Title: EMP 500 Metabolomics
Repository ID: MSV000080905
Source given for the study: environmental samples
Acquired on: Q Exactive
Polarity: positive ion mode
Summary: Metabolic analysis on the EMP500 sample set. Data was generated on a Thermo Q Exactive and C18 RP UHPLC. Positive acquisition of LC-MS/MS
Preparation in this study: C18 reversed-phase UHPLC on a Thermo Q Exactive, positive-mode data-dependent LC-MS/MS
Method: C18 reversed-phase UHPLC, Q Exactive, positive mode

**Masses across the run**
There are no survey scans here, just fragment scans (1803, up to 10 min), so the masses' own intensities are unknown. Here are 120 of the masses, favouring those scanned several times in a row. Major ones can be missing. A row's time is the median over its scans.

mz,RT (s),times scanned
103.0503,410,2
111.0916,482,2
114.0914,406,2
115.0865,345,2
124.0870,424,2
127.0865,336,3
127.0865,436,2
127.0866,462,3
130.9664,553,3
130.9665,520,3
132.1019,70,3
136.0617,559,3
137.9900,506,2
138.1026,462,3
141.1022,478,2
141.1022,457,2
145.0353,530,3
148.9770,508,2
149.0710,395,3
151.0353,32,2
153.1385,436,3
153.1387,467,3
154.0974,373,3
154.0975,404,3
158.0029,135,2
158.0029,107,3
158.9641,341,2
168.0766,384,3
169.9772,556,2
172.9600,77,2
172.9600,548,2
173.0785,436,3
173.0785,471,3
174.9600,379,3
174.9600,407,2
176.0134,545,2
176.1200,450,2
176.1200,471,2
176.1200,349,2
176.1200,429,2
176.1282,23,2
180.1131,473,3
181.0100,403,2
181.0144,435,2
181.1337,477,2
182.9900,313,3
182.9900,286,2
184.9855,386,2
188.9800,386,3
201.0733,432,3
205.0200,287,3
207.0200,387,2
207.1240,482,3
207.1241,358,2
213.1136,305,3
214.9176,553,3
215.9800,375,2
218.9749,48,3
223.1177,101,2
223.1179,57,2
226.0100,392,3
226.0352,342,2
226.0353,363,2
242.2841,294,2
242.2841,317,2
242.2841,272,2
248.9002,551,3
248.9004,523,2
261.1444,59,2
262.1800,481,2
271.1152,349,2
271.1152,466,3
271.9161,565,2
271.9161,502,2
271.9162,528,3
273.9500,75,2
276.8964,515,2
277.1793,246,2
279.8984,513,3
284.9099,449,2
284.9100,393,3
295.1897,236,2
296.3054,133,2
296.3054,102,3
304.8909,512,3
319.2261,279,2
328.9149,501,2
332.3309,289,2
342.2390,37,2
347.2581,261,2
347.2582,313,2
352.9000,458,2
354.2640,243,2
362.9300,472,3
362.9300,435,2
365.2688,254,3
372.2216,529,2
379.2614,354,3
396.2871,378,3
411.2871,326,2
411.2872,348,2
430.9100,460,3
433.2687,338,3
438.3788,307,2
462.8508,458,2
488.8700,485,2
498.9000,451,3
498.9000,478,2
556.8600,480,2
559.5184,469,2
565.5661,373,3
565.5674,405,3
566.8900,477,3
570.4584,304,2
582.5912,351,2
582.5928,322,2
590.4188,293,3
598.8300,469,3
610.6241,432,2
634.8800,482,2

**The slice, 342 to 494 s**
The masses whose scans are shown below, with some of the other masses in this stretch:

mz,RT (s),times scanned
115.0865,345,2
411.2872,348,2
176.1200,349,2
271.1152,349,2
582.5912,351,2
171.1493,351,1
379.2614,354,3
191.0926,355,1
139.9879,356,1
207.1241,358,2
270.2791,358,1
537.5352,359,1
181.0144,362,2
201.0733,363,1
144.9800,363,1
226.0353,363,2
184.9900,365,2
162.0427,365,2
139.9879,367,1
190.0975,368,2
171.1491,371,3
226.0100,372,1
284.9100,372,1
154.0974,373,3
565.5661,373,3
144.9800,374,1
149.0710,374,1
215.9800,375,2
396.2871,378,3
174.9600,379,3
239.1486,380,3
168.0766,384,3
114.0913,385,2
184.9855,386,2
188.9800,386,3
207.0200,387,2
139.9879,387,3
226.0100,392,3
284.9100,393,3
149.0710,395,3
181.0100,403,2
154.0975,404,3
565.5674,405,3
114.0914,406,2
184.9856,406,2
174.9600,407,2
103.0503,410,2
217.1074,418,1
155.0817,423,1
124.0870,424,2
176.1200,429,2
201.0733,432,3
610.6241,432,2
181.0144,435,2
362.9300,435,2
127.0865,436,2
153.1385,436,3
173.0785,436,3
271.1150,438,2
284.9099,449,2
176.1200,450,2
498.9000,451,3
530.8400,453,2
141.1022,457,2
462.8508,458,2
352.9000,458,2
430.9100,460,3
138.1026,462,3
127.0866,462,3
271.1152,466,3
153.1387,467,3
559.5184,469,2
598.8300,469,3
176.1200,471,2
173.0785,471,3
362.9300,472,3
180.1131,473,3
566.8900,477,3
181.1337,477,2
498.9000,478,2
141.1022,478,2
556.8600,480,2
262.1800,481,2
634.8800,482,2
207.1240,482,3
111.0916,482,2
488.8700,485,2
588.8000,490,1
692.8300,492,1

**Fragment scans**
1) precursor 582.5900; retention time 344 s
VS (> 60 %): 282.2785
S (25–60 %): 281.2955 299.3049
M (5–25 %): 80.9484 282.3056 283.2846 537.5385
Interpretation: Tentative composition C36H76N3O2+. Confidence 0.70.
Structure candidates for C36H72N2O2 [M+NH4]+, most likely first: N-[2-(hexadecanoylamino)ethyl]octadecanamide, CCCCCCCCCCCCCCCCCC(=O)NCCNC(=O)CCCCCCCCCCCCCCC, p=0.48 | not listed, p=0.52
Assigned peaks: m/z 281.2955 C18H37N2+ | m/z 282.2785 C18H36NO+ | m/z 299.3049 C18H39N2O+ | m/z 537.5385 C34H69N2O2+ (loss of C2H7N)

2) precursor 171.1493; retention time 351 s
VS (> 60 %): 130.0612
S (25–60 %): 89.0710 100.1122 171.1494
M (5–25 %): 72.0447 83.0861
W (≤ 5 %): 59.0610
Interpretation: Ion C9H19N2O+, likely [M+H]+ of C9H18N2O; structure open.

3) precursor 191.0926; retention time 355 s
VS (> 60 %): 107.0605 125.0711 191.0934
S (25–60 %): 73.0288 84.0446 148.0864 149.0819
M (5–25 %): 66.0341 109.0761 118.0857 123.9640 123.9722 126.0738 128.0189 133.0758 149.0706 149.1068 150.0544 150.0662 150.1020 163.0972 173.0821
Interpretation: Tentative composition C9H11N4O+. Confidence 0.82.
Assigned peaks: m/z 66.0341 C4H4N+ (loss of C5H7N3O) | m/z 84.0446 C4H6NO+ (loss of C5H5N3) | m/z 107.0605 C6H7N2+ (loss of C3H4N2O) | m/z 109.0761 C6H9N2+ (loss of C3H2N2O) | m/z 125.0711 C6H9N2O+ (loss of C3H2N2) | m/z 133.0758 C8H9N2+ (loss of CH2N2O) | m/z 148.0864 C8H10N3+ (loss of HNCO) | m/z 149.0706 C8H9N2O+ (loss of CH2N2) | m/z 149.0819 C7H9N4+ (loss of C2H2O) | m/z 150.0544 C6H6N4O+• | m/z 150.0662 C7H8N3O+ (loss of C2H3N) | m/z 163.0972 C8H11N4+ (loss of CO) | m/z 173.0821 C9H9N4+ (loss of H2O) | m/z 191.0934 C9H11N4O+ precursor

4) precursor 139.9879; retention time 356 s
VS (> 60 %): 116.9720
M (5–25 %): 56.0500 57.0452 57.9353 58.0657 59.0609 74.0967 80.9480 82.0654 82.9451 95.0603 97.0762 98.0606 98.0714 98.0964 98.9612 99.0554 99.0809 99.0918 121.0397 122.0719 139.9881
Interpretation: Likely nickel adduct ion: NiC4H6N2+. Confidence 0.60.

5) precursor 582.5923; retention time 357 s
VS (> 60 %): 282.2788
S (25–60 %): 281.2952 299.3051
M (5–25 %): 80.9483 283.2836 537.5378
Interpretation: Tentative composition C36H76N3O2+. Confidence 0.58.
Structure candidates for C36H72N2O2 [M+NH4]+, most likely first: N-[2-(hexadecanoylamino)ethyl]octadecanamide, CCCCCCCCCCCCCCCCCC(=O)NCCNC(=O)CCCCCCCCCCCCCCC, p=0.16 | not listed, p=0.84
Assigned peaks: m/z 281.2952 C18H37N2+ | m/z 282.2788 C18H36NO+ | m/z 299.3051 C18H39N2O+ | m/z 537.5378 C34H69N2O2+ (loss of C2H7N)

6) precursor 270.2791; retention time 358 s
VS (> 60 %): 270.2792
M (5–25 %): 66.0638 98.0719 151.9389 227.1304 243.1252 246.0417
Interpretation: Tentative composition C17H36NO+. A better scan would help confirm this.

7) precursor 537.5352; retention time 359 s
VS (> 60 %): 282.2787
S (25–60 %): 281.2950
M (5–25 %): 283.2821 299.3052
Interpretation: [M+H]+ of C34H68N2O2; a weak lead is N-[2-(hexadecanoylamino)ethyl]hexadecanamide, CCCCCCCCCCCCCCCC(=O)NCCNC(=O)CCCCCCCCCCCCCCC or something close to it. Confidence 0.68. Class: Fatty Acyls.
Assigned peaks: m/z 281.2950 C18H37N2+ | m/z 282.2787 C18H36NO+ | m/z 299.3052 C18H39N2O+

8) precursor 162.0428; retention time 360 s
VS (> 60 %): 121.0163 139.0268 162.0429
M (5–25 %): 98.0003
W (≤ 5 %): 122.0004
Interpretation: Likely calcium adduct ion: CaC2H10N4O2+. Confidence 0.67.

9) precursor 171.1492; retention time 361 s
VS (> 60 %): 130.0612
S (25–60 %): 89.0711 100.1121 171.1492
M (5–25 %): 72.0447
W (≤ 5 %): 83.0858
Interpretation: Ion C9H19N2O+, likely [M+H]+ of C9H18N2O; structure open.

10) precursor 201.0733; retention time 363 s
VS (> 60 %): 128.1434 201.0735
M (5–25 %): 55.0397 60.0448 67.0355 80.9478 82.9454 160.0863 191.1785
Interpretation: Tentative composition C8H10N4NaO+. This ion alone may not settle the call.

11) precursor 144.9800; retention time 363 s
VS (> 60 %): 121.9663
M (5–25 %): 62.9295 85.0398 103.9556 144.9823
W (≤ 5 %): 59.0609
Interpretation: Reads as inorganic or metal-containing ion. A better scan would help confirm this. Confidence 0.77.

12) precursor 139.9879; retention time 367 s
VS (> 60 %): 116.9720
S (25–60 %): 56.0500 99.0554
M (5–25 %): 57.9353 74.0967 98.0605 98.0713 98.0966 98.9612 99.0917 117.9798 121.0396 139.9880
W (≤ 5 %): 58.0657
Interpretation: Likely nickel adduct ion: NiC4H6N2+. Confidence 0.60.

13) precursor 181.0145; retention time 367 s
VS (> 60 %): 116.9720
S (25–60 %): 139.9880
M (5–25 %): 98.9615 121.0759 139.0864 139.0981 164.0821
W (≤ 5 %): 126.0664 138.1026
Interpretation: Reads as inorganic or metal-containing ion. A better scan would help confirm this. Confidence 0.77.

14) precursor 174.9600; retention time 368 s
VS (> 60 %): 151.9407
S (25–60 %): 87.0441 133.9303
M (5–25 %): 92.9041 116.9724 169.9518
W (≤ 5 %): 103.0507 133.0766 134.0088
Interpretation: Reads as inorganic or metal-containing ion. Confidence 0.80.

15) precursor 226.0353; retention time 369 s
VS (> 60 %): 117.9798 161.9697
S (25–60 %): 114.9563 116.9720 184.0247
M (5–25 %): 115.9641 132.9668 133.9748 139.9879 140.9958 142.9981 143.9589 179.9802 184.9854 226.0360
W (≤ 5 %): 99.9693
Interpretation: Reads as inorganic or metal-containing ion. Confidence 0.80.

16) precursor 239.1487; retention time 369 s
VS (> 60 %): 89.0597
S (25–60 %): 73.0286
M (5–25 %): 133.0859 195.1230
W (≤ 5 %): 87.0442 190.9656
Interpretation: Likely pentaethylene glycol, OCCOCCOCCOCCOCCO (C10H22O6, [M+H]+). Confidence 0.88. Class: Organooxygen compounds.
Structure candidates for C10H22O6 [M+H]+, most likely first: pentaethylene glycol, OCCOCCOCCOCCOCCO, p=0.88 | not listed, p=0.12
Assigned peaks: m/z 73.0286 C3H5O2+ | m/z 87.0442 C4H7O2+ | m/z 89.0597 C4H9O2+ (*CCOCCO) | m/z 133.0859 C6H13O3+ (*CCOCCOCCO) | m/z 195.1230 C8H19O5+ (loss of C2H4O)

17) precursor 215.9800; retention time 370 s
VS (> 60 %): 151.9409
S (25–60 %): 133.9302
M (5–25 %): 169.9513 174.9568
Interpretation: Reads as inorganic or metal-containing ion. Confidence 0.80.

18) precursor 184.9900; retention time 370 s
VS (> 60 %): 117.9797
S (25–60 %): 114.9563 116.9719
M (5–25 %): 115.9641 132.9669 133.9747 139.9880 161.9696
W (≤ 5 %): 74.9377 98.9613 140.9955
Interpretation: Reads as inorganic or metal-containing ion. Confidence 0.80.

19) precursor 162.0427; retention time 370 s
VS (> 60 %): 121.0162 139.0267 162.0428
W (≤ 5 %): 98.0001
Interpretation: Likely calcium adduct ion: CaC2H10N4O2+. Confidence 0.67.

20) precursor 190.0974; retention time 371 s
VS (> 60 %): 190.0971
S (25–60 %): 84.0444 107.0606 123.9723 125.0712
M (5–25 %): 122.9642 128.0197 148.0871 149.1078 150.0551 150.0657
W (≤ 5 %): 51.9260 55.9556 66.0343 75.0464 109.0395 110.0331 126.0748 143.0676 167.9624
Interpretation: Ion C10H12N3O+, likely [M+H]+ of C10H11N3O; structure open. Confidence 0.89.
Structure candidates for C10H11N3O [M+H]+, most likely first: Cc1cc(C)n2c(=O)cc(C)nc2n1 (in silico), p=0.20 | not listed, p=0.80
Assigned peaks: m/z 66.0343 C4H4N+ (loss of C6H8N2O) | m/z 84.0444 C4H6NO+ (loss of C6H6N2) | m/z 107.0606 C6H7N2+ (loss of C4H5NO) | m/z 109.0395 C5H5N2O+ (loss of C5H7N) | m/z 125.0712 C6H9N2O+ (loss of C4H3N) | m/z 148.0871 C8H10N3+ (loss of C2H2O) | m/z 150.0657 C7H8N3O+ (loss of C3H4) | m/z 190.0971 C10H12N3O+ precursor

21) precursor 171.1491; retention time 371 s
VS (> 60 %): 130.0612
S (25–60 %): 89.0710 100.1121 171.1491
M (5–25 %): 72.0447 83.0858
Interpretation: Ion C9H19N2O+, likely [M+H]+ of C9H18N2O; structure open.

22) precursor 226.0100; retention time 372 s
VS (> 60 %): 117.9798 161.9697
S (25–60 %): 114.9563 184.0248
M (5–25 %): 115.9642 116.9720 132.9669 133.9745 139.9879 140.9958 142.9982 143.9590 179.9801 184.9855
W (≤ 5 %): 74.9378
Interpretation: Reads as inorganic or metal-containing ion. Confidence 0.80.

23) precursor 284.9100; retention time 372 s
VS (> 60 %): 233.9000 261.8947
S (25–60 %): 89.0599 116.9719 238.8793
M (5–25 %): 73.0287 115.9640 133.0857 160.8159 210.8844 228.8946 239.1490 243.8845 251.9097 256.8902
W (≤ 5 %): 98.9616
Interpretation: Reads as inorganic or metal-containing ion. Confidence 0.80.

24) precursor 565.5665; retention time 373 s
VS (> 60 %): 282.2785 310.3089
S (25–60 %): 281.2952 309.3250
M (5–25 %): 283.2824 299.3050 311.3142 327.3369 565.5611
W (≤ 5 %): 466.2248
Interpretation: Likely N-[2-(hexadecanoylamino)ethyl]octadecanamide, CCCCCCCCCCCCCCCCCC(=O)NCCNC(=O)CCCCCCCCCCCCCCC or a close isomer (C36H72N2O2, [M+H]+). Confidence 0.73. Class: Fatty Acyls.
Assigned peaks: m/z 281.2952 C18H37N2+ | m/z 282.2785 C18H36NO+ | m/z 299.3050 C18H39N2O+ | m/z 309.3250 C20H41N2+ | m/z 310.3089 C20H40NO+ | m/z 327.3369 C20H43N2O+ | m/z 565.5611 C36H73N2O2+ precursor

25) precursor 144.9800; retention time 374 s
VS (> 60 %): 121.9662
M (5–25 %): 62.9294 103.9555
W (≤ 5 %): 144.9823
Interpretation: Reads as inorganic or metal-containing ion. A better scan would help confirm this. Confidence 0.77.

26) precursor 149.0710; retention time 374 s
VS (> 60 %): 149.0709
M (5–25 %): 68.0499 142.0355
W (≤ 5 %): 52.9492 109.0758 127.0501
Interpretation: Ion C8H9N2O+, likely [M+H]+ of C8H8N2O; structure open. Confidence 0.89.
Assigned peaks: m/z 68.0499 C4H6N+ (loss of C4H3NO) | m/z 149.0709 C8H9N2O+ precursor

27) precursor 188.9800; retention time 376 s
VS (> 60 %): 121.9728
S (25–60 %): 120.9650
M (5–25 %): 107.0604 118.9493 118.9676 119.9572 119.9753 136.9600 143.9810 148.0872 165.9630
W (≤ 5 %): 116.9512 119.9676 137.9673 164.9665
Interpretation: Reads as inorganic or metal-containing ion. Confidence 0.80.

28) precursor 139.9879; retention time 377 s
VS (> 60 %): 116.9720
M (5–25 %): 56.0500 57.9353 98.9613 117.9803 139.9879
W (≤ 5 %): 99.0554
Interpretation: Reads as inorganic or metal-containing ion. A better scan would help confirm this. Confidence 0.78.

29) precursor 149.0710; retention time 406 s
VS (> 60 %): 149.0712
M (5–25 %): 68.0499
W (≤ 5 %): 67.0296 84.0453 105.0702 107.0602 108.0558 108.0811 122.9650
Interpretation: Tentative composition C8H9N2O+. Confidence 0.84.
Assigned peaks: m/z 67.0296 C3H3N2+ (loss of C5H6O) | m/z 68.0499 C4H6N+ (loss of C4H3NO) | m/z 84.0453 C4H6NO+ (loss of C4H3N) | m/z 107.0602 C6H7N2+ (loss of C2H2O) | m/z 149.0712 C8H9N2O+ precursor

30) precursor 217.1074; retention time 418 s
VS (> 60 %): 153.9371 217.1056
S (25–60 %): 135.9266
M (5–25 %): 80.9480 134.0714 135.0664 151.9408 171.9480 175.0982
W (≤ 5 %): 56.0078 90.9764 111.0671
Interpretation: Reads as inorganic or metal-containing ion. Confidence 0.80.

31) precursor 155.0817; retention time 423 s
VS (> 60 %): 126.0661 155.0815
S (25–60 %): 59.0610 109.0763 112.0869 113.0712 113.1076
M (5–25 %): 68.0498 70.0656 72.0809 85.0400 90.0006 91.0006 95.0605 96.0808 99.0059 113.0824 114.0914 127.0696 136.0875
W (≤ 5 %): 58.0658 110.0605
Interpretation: Ion C7H11N2O2+, likely [M+H]+ of C7H10N2O2; structure open.

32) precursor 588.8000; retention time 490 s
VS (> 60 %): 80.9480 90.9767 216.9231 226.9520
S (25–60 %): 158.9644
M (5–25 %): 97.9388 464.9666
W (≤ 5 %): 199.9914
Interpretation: Reads as inorganic or metal-containing ion. Confidence 0.80.

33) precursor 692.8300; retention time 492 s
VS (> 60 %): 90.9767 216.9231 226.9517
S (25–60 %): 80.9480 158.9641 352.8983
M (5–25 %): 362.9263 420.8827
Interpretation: Reads as inorganic or metal-containing ion. Confidence 0.80.

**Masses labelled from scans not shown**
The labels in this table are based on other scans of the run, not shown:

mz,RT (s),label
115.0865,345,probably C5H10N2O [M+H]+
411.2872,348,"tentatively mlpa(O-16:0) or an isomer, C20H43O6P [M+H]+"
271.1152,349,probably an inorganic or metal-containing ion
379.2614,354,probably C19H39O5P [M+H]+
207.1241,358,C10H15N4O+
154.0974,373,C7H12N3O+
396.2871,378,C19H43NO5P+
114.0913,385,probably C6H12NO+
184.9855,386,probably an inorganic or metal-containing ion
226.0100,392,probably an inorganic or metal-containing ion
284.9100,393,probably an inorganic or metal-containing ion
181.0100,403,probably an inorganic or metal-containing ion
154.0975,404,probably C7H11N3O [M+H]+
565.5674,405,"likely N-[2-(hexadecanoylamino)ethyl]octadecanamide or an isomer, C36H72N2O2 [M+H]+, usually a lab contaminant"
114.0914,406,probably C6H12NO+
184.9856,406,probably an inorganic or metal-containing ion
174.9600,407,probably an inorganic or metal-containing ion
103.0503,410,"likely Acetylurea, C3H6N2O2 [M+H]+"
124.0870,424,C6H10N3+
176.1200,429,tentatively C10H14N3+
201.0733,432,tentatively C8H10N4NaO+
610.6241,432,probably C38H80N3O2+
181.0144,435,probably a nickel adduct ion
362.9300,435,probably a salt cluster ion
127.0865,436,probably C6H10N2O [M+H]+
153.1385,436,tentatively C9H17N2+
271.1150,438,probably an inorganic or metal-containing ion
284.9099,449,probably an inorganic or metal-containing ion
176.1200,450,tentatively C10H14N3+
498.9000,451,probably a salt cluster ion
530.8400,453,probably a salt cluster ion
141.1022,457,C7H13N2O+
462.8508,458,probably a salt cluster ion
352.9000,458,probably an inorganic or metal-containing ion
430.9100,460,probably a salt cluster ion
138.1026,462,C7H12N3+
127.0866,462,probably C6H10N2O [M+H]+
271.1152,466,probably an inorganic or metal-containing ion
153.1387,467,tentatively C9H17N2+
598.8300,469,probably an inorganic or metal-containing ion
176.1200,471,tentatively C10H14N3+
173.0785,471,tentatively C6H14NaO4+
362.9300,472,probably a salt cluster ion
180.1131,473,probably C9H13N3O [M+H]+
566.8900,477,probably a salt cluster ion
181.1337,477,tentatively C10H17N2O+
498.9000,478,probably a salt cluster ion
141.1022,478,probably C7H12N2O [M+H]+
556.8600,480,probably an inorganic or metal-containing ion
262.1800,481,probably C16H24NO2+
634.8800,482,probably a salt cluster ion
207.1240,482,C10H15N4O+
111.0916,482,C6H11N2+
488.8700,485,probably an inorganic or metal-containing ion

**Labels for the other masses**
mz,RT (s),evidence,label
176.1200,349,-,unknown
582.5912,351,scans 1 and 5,tentatively C36H76N3O2+
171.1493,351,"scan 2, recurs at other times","probably C9H18N2O [M+H]+ (perhaps background, or a peak's tail)"
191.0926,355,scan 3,tentatively C9H11N4O+
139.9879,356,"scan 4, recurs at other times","probably a nickel adduct ion (perhaps background, or a peak's tail)"
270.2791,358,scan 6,tentatively C17H36NO+
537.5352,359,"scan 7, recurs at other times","tentatively N-[2-(hexadecanoylamino)ethyl]hexadecanamide or an isomer, C34H68N2O2 [M+H]+, usually a lab contaminant (perhaps background, or a peak's tail)"
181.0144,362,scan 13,probably an inorganic or metal-containing ion
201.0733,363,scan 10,tentatively C8H10N4NaO+
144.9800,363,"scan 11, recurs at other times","probably an inorganic or metal-containing ion (perhaps background, or a peak's tail)"
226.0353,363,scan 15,probably an inorganic or metal-containing ion
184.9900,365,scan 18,probably an inorganic or metal-containing ion
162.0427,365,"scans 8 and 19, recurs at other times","probably a calcium adduct ion (perhaps background, or a peak's tail)"
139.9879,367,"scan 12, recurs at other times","probably a nickel adduct ion (perhaps background, or a peak's tail)"
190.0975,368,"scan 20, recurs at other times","probably C10H11N3O [M+H]+ (perhaps background, or a peak's tail)"
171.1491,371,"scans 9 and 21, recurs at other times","probably C9H18N2O [M+H]+ (perhaps background, or a peak's tail)"
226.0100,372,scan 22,probably an inorganic or metal-containing ion
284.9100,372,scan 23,probably an inorganic or metal-containing ion
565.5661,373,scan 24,"likely N-[2-(hexadecanoylamino)ethyl]octadecanamide or an isomer, C36H72N2O2 [M+H]+, usually a lab contaminant"
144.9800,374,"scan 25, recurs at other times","probably an inorganic or metal-containing ion (perhaps background, or a peak's tail)"
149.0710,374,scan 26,probably C8H8N2O [M+H]+
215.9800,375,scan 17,probably an inorganic or metal-containing ion
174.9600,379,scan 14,probably an inorganic or metal-containing ion
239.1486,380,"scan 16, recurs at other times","likely pentaethylene glycol, C10H22O6 [M+H]+, usually a lab contaminant (perhaps background, or a peak's tail)"
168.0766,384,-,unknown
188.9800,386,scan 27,probably an inorganic or metal-containing ion
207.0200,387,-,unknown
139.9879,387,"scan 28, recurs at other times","probably an inorganic or metal-containing ion (perhaps background, or a peak's tail)"
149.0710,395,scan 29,tentatively C8H9N2O+
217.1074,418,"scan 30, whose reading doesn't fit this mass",unknown
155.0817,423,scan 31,probably C7H10N2O2 [M+H]+
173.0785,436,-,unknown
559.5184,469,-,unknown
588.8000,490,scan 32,probably an inorganic or metal-containing ion
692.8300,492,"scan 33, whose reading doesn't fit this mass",unknown